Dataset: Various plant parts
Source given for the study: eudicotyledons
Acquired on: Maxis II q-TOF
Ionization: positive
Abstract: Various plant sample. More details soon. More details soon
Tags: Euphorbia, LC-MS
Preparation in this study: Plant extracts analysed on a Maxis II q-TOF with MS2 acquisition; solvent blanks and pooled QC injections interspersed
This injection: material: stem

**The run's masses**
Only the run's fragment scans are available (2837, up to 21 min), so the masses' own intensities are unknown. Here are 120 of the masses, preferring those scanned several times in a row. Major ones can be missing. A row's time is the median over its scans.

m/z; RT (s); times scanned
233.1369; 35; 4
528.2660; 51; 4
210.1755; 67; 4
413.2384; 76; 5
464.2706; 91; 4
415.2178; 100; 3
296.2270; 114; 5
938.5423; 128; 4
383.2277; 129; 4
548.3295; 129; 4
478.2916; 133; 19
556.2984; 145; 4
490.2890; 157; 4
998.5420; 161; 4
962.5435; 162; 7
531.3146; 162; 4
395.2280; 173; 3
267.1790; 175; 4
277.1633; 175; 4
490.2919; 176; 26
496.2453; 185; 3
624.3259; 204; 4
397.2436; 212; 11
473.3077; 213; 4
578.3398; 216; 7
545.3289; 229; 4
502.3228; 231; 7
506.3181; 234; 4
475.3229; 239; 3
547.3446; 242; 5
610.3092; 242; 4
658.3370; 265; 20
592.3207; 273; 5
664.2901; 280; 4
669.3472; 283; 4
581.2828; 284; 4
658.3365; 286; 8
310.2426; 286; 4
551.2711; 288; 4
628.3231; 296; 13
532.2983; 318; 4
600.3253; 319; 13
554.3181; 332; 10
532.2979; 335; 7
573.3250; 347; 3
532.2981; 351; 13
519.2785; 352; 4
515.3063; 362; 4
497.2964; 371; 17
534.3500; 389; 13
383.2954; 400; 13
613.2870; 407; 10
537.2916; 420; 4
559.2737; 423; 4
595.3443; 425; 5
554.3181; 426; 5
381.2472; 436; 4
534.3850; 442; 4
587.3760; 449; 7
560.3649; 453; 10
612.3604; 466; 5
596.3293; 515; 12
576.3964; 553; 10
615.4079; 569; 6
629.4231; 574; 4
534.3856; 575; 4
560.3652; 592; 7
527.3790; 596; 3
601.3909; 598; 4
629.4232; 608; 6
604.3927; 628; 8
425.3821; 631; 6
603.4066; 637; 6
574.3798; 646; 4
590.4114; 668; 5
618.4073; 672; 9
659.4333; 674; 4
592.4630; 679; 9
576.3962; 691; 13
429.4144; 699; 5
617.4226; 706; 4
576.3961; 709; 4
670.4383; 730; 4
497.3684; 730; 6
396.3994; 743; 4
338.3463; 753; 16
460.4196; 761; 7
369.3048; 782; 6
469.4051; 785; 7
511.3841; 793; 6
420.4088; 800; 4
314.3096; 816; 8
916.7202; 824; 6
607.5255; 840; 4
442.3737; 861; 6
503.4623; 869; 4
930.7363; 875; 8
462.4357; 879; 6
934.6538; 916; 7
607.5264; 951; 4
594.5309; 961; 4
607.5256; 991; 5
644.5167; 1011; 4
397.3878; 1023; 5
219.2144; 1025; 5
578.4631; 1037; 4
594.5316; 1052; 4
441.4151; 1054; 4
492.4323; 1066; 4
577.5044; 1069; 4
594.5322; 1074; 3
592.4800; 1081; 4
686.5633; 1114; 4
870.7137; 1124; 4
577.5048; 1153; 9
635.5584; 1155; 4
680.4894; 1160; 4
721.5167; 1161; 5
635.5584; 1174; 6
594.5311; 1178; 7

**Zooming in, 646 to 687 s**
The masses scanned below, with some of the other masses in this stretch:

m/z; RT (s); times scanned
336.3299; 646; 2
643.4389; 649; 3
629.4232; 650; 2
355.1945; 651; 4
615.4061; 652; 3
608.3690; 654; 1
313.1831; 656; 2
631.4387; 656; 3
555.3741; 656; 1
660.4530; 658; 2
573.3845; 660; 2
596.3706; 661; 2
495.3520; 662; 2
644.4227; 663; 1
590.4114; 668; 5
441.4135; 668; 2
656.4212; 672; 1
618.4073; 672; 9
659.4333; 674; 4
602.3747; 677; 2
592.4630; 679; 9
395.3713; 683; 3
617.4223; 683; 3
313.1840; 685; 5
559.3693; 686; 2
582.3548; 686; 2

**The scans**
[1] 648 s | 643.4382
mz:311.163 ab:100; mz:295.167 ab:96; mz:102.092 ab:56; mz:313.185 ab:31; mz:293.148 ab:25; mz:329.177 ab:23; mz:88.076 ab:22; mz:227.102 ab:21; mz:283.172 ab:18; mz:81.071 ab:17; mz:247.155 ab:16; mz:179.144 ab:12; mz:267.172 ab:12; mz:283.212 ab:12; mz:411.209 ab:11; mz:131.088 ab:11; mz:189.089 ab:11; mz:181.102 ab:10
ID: Low-mass fragments fit 88.076 C4H10NO+, 81.071 C6H9+. No formula scored well. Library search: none.

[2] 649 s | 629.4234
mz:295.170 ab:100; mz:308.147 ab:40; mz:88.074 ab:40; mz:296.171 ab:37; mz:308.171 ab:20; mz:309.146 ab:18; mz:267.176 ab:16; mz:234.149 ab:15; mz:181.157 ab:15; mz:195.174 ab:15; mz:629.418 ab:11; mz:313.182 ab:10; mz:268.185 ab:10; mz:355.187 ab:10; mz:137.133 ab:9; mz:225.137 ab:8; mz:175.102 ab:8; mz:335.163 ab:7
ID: Low-mass fragments fit 137.133 C10H17+, 88.074 C4H10NO+. No formula scored well. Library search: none.

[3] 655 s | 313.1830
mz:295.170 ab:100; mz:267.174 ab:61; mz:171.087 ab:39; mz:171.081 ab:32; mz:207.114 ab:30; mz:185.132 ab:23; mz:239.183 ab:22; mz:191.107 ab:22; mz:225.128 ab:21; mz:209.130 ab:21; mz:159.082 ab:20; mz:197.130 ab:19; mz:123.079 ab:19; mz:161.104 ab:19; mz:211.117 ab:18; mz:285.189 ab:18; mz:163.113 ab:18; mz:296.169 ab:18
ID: Best ion formula, uncertain: C20H25O3+. This scan alone may not settle the call.
Peaks:
  267.174 C19H23O+
  225.128 C16H17O+
  209.130 C16H17+
  207.114 C16H15+
  197.130 C15H17+
  191.107 C12H15O2+
  185.132 C14H17+
  171.081 C12H11O+
  163.113 C11H15O+
  159.082 C11H11O+
  123.079 C8H11O+

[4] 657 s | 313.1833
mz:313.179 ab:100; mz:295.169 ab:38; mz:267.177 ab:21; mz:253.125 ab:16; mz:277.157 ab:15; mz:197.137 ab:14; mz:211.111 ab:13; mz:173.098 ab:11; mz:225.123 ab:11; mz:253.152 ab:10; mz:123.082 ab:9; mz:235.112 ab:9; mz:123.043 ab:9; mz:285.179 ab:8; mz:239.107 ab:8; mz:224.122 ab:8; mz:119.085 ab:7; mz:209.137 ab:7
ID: Best ion formula, uncertain: C20H25O3+. This scan alone may not settle the call.
Peaks:
  313.179 precursor
  277.157 C20H21O+
  267.177 C19H23O+
  253.125 C17H17O2+
  239.107 C16H15O2+
  235.112 C17H15O+
  211.111 C15H15O+
  173.098 C12H13O+
  123.082 C8H11O+
  123.043 C7H7O2+
  119.085 C9H11+

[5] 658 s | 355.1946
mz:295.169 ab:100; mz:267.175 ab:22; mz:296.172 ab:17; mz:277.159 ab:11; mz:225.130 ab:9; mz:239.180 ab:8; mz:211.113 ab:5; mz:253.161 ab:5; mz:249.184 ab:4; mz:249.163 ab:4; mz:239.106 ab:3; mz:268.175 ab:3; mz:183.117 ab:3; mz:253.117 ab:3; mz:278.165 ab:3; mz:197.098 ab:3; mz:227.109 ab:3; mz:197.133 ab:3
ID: Likely formula C22H26O4 ([M+H]+, ion C22H27O4+).
Peaks:
  277.159 C20H21O+
  267.175 C19H23O+
  253.161 C18H21O+
  239.180 C18H23+
  211.113 C15H15O+

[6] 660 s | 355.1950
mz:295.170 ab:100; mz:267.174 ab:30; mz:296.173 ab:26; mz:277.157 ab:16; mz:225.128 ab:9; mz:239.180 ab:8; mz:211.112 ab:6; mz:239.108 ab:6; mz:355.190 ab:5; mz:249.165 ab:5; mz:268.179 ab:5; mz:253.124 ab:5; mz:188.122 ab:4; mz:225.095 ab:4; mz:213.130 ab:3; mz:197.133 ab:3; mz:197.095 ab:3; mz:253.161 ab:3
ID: Likely formula C22H26O4 ([M+H]+, ion C22H27O4+).
Peaks:
  355.190 precursor
  277.157 C20H21O+
  267.174 C19H23O+
  253.124 C17H17O2+
  249.165 C19H21+
  239.180 C18H23+
  239.108 C16H15O2+
  225.128 C16H17O+
  211.112 C15H15O+

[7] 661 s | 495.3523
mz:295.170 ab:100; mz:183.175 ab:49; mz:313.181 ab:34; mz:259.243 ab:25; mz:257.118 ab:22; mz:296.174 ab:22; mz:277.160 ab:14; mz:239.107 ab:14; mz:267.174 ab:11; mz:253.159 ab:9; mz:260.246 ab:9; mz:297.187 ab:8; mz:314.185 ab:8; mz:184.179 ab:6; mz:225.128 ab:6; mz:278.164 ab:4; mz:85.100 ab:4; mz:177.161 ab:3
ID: Formula candidates: C32H47O4+ 0.12. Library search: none.

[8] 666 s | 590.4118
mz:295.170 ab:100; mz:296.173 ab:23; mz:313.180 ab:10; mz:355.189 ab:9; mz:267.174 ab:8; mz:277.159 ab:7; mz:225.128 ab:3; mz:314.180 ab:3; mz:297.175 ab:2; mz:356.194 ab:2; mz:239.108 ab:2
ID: Formula candidates: C31H61NO7P+ 0.10. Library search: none.

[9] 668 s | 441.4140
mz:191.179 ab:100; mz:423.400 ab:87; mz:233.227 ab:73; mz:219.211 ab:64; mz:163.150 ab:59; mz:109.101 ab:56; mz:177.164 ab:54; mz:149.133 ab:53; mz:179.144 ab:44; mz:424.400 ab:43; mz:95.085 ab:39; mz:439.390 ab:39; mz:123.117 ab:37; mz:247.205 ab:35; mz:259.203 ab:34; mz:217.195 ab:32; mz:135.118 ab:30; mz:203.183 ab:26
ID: Best ion formula, uncertain: C31H53O+.
Peaks:
  423.400 C31H51+
  259.203 C18H27O+
  247.205 C17H27O+
  233.227 C17H29+
  219.211 C16H27+
  217.195 C16H25+
  191.179 C14H23+
  179.144 C12H19O+
  177.164 C13H21+
  149.133 C11H17+
  135.118 C10H15+
  123.117 C9H15+
  109.101 C8H13+
  95.085 C7H11+

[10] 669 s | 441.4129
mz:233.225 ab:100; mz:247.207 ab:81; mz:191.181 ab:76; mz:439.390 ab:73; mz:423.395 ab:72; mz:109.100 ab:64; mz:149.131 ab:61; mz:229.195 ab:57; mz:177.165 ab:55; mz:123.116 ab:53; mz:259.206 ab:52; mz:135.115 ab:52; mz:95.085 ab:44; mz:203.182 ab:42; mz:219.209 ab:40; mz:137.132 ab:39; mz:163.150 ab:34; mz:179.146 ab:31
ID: Likely formula C31H52O ([M+H]+, ion C31H53O+).
Peaks:
  423.395 C31H51+
  259.206 C18H27O+
  247.207 C17H27O+
  233.225 C17H29+
  229.195 C17H25+
  219.209 C16H27+
  191.181 C14H23+
  177.165 C13H21+
  149.131 C11H17+
  137.132 C10H17+
  135.115 C10H15+
  123.116 C9H15+
  109.100 C8H13+
  95.085 C7H11+

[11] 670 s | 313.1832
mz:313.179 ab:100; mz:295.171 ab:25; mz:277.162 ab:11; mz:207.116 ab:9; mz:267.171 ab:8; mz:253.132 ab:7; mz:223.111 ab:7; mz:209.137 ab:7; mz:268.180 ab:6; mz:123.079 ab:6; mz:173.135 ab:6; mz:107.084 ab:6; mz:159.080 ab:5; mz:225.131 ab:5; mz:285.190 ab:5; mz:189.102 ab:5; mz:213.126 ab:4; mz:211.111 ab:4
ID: Best ion formula, uncertain: C20H25O3+. This scan alone may not settle the call.
Peaks:
  313.179 precursor
  267.171 C19H23O+
  223.111 C16H15O+
  213.126 C15H17O+
  211.111 C15H15O+
  207.116 C16H15+
  159.080 C11H11O+
  123.079 C8H11O+
  107.084 C8H11+

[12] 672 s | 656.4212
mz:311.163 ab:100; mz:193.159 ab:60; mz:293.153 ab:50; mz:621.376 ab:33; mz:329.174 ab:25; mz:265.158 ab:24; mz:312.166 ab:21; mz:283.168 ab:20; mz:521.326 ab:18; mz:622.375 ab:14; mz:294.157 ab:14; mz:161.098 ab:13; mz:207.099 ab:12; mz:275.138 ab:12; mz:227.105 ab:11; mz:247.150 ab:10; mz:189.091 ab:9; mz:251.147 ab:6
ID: Formula candidates: C31H62NO13+ 0.21. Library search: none.

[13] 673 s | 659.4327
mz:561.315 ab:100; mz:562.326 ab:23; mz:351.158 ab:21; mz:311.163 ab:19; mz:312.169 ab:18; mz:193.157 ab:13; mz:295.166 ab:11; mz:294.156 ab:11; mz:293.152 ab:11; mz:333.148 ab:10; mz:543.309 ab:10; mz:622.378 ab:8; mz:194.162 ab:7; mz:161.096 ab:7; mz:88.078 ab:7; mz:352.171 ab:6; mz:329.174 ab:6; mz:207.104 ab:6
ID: [M+H]+ of C42H58O6, probably Fucoxanthin, CC(=O)OC1CC(C)(C)C(=C=CC(C)=CC=CC(C)=CC=CC=C(C)C=CC=C(C)C(=O)CC23OC2(C)CC(O)CC3(C)C)C(C)(O)C1. This scan alone may not settle the call.
Peaks:
  561.315 C35H45O6+
  543.309 C35H43O5+
  351.158 C22H23O4+
  333.148 C22H21O3+
  329.174 C20H25O4+
  311.163 C20H23O3+
  293.152 C20H21O2+
  207.104 C12H15O3+
  193.157 C13H21O+
  161.096 C11H13O+
Structure candidates for C42H58O6 [M+H]+, most likely first:
  Fucoxanthin, CC(=O)OC1CC(C)(C)C(=C=CC(C)=CC=CC(C)=CC=CC=C(C)C=CC=C(C)C(=O)CC23OC2(C)CC(O)CC3(C)C)C(C)(O)C1 (0.71)
  something else (0.29)

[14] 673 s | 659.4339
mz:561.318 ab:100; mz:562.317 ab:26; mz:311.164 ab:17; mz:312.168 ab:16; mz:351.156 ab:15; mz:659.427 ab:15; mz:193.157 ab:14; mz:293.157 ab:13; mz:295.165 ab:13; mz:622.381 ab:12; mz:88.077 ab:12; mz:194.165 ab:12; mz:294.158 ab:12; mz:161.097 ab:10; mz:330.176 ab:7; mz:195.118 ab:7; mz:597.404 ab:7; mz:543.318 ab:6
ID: [M+H]+ of C42H58O6; best candidate, uncertain: Fucoxanthin, CC(=O)OC1CC(C)(C)C(=C=CC(C)=CC=CC(C)=CC=CC=C(C)C=CC=C(C)C(=O)CC23OC2(C)CC(O)CC3(C)C)C(C)(O)C1. This scan alone may not settle the call.
Peaks:
  659.427 precursor
  561.318 C35H45O6+
  351.156 C22H23O4+
  311.164 C20H23O3+
  195.118 C15H15+
  193.157 C13H21O+
  161.097 C11H13O+
Structure candidates for C42H58O6 [M+H]+, most likely first:
  Fucoxanthin, CC(=O)OC1CC(C)(C)C(=C=CC(C)=CC=CC(C)=CC=CC=C(C)C=CC=C(C)C(=O)CC23OC2(C)CC(O)CC3(C)C)C(C)(O)C1 (0.52)
  something else (0.48)

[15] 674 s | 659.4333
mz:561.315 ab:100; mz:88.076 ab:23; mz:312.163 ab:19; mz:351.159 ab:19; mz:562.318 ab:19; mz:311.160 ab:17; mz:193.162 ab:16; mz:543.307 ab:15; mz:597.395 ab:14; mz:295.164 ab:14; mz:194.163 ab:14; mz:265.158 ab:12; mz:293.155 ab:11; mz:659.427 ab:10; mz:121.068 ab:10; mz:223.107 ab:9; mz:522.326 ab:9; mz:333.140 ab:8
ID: [M+H]+ of C42H58O6; best candidate, uncertain: Fucoxanthin, CC(=O)OC1CC(C)(C)C(=C=CC(C)=CC=CC(C)=CC=CC=C(C)C=CC=C(C)C(=O)CC23OC2(C)CC(O)CC3(C)C)C(C)(O)C1. This scan alone may not settle the call.
Peaks:
  659.427 precursor
  597.395 C40H53O4+
  561.315 C35H45O6+
  543.307 C35H43O5+
  351.159 C22H23O4+
  311.160 C20H23O3+
  293.155 C20H21O2+
  265.158 C19H21O+
Structure candidates for C42H58O6 [M+H]+, most likely first:
  Fucoxanthin, CC(=O)OC1CC(C)(C)C(=C=CC(C)=CC=CC(C)=CC=CC=C(C)C=CC=C(C)C(=O)CC23OC2(C)CC(O)CC3(C)C)C(C)(O)C1 (0.69)
  something else (0.31)

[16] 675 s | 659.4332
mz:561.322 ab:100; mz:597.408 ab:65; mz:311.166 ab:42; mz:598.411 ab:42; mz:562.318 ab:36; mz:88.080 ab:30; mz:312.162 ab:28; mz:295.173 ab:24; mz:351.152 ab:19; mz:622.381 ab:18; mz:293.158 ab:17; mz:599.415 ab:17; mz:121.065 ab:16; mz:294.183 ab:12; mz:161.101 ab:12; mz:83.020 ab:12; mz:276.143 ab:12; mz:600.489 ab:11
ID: Best ion formula, uncertain: C42H59O6+. This scan alone may not settle the call. Some main peaks are unassigned, so the spectrum may be mixed.

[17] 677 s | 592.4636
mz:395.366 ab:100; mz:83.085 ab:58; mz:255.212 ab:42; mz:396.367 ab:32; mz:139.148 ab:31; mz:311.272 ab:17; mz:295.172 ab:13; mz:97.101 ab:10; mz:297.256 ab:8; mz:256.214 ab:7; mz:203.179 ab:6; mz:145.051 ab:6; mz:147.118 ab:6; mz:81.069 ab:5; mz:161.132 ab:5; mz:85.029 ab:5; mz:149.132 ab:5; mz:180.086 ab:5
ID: Likely Stigmasterol glucoside, CCC(C=CC(C)C1CCC2C3CC=C4CC(OC5OC(CO)C(O)C(O)C5O)CCC4(C)C3CCC12C)C(C)C or a close isomer (C35H58O6, [M+NH4]+). Class: Steroids and steroid derivatives.
Peaks:
  395.366 C29H47+
  311.272 C23H35+
  297.256 C22H33+
  255.212 C19H27+
  203.179 C15H23+
  180.086 C6H14NO5+
  161.132 C12H17+
  149.132 C11H17+
  147.118 C11H15+
  145.051 C6H9O4+
  139.148 C10H19+
  97.101 C7H13+
  85.029 C4H5O2+
  83.085 C6H11+
  81.069 C6H9+

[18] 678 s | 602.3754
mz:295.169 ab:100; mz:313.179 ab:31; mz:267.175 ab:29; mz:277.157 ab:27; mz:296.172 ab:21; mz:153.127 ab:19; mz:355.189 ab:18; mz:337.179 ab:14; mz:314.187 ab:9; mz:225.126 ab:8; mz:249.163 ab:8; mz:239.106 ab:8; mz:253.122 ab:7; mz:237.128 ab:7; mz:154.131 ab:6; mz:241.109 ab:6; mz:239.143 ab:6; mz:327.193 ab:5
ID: Likely formula C34H48O8 ([M+NH4]+, ion C34H52NO8+).
Peaks:
  355.189 C22H27O4+
  337.179 C22H25O3+
  327.193 C21H27O3+
  313.179 C20H25O3+
  277.157 C20H21O+
  267.175 C19H23O+
  253.122 C17H17O2+
  249.163 C19H21+
  239.143 C17H19O+
  239.106 C16H15O2+
  237.128 C17H17O+
  225.126 C16H17O+
  153.127 C10H17O+

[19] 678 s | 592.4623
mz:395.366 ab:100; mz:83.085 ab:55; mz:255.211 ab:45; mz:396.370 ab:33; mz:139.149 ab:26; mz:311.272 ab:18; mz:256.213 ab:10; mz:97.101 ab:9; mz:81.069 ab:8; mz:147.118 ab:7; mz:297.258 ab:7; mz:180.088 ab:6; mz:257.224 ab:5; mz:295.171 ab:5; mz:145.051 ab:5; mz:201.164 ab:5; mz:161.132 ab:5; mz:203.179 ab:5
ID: Likely Stigmasterol glucoside, CCC(C=CC(C)C1CCC2C3CC=C4CC(OC5OC(CO)C(O)C(O)C5O)CCC4(C)C3CCC12C)C(C)C or a close isomer (C35H58O6, [M+NH4]+).
Peaks:
  395.366 C29H47+
  311.272 C23H35+
  297.258 C22H33+
  257.224 C19H29+
  255.211 C19H27+
  203.179 C15H23+
  201.164 C15H21+
  180.088 C6H14NO5+
  161.132 C12H17+
  147.118 C11H15+
  145.051 C6H9O4+
  139.149 C10H19+
  97.101 C7H13+
  83.085 C6H11+
  81.069 C6H9+

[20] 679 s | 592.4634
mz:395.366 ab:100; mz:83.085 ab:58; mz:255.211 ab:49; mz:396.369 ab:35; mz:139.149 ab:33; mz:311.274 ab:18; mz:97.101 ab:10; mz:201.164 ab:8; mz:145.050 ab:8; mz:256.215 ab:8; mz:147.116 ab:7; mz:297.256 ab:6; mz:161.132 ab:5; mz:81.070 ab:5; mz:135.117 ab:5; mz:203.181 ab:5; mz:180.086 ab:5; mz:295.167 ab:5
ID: Likely Stigmasterol glucoside, CCC(C=CC(C)C1CCC2C3CC=C4CC(OC5OC(CO)C(O)C(O)C5O)CCC4(C)C3CCC12C)C(C)C or a close isomer (C35H58O6, [M+NH4]+). Class: Steroids and steroid derivatives.
Peaks:
  395.366 C29H47+
  311.274 C23H35+
  297.256 C22H33+
  255.211 C19H27+
  203.181 C15H23+
  201.164 C15H21+
  180.086 C6H14NO5+
  161.132 C12H17+
  147.116 C11H15+
  145.050 C6H9O4+
  139.149 C10H19+
  135.117 C10H15+
  97.101 C7H13+
  83.085 C6H11+
  81.070 C6H9+

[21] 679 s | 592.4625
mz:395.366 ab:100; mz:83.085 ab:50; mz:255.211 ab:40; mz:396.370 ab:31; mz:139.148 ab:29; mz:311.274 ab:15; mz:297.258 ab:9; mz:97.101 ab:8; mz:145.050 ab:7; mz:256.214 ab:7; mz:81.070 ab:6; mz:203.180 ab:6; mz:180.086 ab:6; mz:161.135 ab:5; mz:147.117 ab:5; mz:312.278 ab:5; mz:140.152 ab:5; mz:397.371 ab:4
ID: Likely Stigmasterol glucoside, CCC(C=CC(C)C1CCC2C3CC=C4CC(OC5OC(CO)C(O)C(O)C5O)CCC4(C)C3CCC12C)C(C)C or a close isomer (C35H58O6, [M+NH4]+).
Peaks:
  395.366 C29H47+
  311.274 C23H35+
  297.258 C22H33+
  255.211 C19H27+
  203.180 C15H23+
  180.086 C6H14NO5+
  147.117 C11H15+
  145.050 C6H9O4+
  139.148 C10H19+
  97.101 C7H13+
  83.085 C6H11+
  81.070 C6H9+

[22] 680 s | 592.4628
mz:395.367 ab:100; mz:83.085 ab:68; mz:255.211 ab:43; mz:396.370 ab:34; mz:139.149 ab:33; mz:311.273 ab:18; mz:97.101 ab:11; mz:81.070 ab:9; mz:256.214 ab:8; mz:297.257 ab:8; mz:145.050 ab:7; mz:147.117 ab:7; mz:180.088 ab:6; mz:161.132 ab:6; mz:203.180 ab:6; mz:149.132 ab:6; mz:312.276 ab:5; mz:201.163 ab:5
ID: Likely Stigmasterol glucoside, CCC(C=CC(C)C1CCC2C3CC=C4CC(OC5OC(CO)C(O)C(O)C5O)CCC4(C)C3CCC12C)C(C)C or a close isomer (C35H58O6, [M+NH4]+).
Peaks:
  395.367 C29H47+
  311.273 C23H35+
  297.257 C22H33+
  255.211 C19H27+
  203.180 C15H23+
  201.163 C15H21+
  180.088 C6H14NO5+
  161.132 C12H17+
  149.132 C11H17+
  147.117 C11H15+
  145.050 C6H9O4+
  139.149 C10H19+
  97.101 C7H13+
  83.085 C6H11+
  81.070 C6H9+

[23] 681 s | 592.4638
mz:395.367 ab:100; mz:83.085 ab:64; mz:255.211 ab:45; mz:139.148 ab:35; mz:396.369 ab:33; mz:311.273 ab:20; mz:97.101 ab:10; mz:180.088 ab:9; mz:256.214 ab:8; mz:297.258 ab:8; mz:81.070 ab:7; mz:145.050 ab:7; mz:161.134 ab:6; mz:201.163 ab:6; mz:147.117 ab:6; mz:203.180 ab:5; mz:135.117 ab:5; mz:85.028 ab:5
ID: Likely Stigmasterol glucoside, CCC(C=CC(C)C1CCC2C3CC=C4CC(OC5OC(CO)C(O)C(O)C5O)CCC4(C)C3CCC12C)C(C)C or a close isomer (C35H58O6, [M+NH4]+).
Peaks:
  395.367 C29H47+
  311.273 C23H35+
  297.258 C22H33+
  255.211 C19H27+
  203.180 C15H23+
  201.163 C15H21+
  180.088 C6H14NO5+
  161.134 C12H17+
  147.117 C11H15+
  145.050 C6H9O4+
  139.148 C10H19+
  135.117 C10H15+
  97.101 C7H13+
  85.028 C4H5O2+
  83.085 C6H11+
  81.070 C6H9+

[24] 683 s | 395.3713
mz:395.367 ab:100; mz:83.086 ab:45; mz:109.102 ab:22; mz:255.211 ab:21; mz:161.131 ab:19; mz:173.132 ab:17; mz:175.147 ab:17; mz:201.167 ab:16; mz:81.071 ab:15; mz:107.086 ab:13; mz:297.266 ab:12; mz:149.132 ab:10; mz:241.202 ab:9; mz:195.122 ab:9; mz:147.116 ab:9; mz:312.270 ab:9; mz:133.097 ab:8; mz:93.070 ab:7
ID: Best ion formula, uncertain: C29H47+. Possibly formed in the source.

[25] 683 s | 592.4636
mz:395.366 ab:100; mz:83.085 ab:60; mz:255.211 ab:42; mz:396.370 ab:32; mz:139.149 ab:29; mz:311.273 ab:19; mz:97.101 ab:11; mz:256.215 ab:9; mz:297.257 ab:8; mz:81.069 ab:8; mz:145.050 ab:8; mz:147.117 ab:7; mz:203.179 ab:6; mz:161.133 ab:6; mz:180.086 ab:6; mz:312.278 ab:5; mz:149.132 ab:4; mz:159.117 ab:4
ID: Likely Stigmasterol glucoside, CCC(C=CC(C)C1CCC2C3CC=C4CC(OC5OC(CO)C(O)C(O)C5O)CCC4(C)C3CCC12C)C(C)C or a close isomer (C35H58O6, [M+NH4]+).
Peaks:
  395.366 C29H47+
  311.273 C23H35+
  297.257 C22H33+
  255.211 C19H27+
  203.179 C15H23+
  180.086 C6H14NO5+
  161.133 C12H17+
  159.117 C12H15+
  149.132 C11H17+
  147.117 C11H15+
  145.050 C6H9O4+
  139.149 C10H19+
  97.101 C7H13+
  83.085 C6H11+
  81.069 C6H9+

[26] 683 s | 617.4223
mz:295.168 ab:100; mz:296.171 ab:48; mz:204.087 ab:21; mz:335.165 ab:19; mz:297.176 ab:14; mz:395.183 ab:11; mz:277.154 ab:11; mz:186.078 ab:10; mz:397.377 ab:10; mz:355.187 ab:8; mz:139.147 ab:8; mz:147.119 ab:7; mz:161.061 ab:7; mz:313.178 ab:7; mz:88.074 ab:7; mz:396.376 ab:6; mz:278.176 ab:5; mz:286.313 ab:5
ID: Low-mass fragments fit 139.147 C10H19+, 88.074 C4H10NO+. No formula scored well. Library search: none.

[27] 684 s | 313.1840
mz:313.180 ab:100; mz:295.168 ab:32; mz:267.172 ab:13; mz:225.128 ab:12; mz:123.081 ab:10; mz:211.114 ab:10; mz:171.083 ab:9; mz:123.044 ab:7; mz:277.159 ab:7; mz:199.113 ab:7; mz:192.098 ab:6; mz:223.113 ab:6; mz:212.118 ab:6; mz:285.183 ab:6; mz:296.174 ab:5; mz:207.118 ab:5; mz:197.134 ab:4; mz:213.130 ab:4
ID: Best ion formula, uncertain: C20H25O3+.
Peaks:
  313.180 precursor
  285.183 C19H25O2+
  277.159 C20H21O+
  267.172 C19H23O+
  225.128 C16H17O+
  223.113 C16H15O+
  207.118 C16H15+
  199.113 C14H15O+
  197.134 C15H17+
  123.081 C8H11O+
  123.044 C7H7O2+

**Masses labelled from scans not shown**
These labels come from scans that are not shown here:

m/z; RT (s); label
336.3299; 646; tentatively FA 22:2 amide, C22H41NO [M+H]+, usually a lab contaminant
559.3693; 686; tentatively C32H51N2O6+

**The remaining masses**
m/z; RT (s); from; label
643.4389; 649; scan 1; no label
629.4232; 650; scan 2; no label
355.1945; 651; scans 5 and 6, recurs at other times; probably C22H26O4 [M+H]+ (perhaps background, or a peak's tail)
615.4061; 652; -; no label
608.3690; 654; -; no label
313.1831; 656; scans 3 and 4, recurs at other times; tentatively C20H25O3+ (perhaps background, or a peak's tail)
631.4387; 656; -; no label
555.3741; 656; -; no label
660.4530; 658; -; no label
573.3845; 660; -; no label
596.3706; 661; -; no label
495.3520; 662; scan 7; no label
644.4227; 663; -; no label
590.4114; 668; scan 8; no label
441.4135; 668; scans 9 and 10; probably C31H52O [M+H]+
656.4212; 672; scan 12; no label
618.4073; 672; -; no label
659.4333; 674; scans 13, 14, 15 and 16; likely Fucoxanthin, C42H58O6 [M+H]+
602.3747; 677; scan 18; probably C34H48O8 [M+NH4]+
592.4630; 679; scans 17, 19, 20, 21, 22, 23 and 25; likely Stigmasterol glucoside or an isomer, C35H58O6 [M+NH4]+
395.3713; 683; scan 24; tentatively C29H47+
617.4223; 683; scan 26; no label
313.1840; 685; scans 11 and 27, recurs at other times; tentatively C20H25O3+ (perhaps background, or a peak's tail)
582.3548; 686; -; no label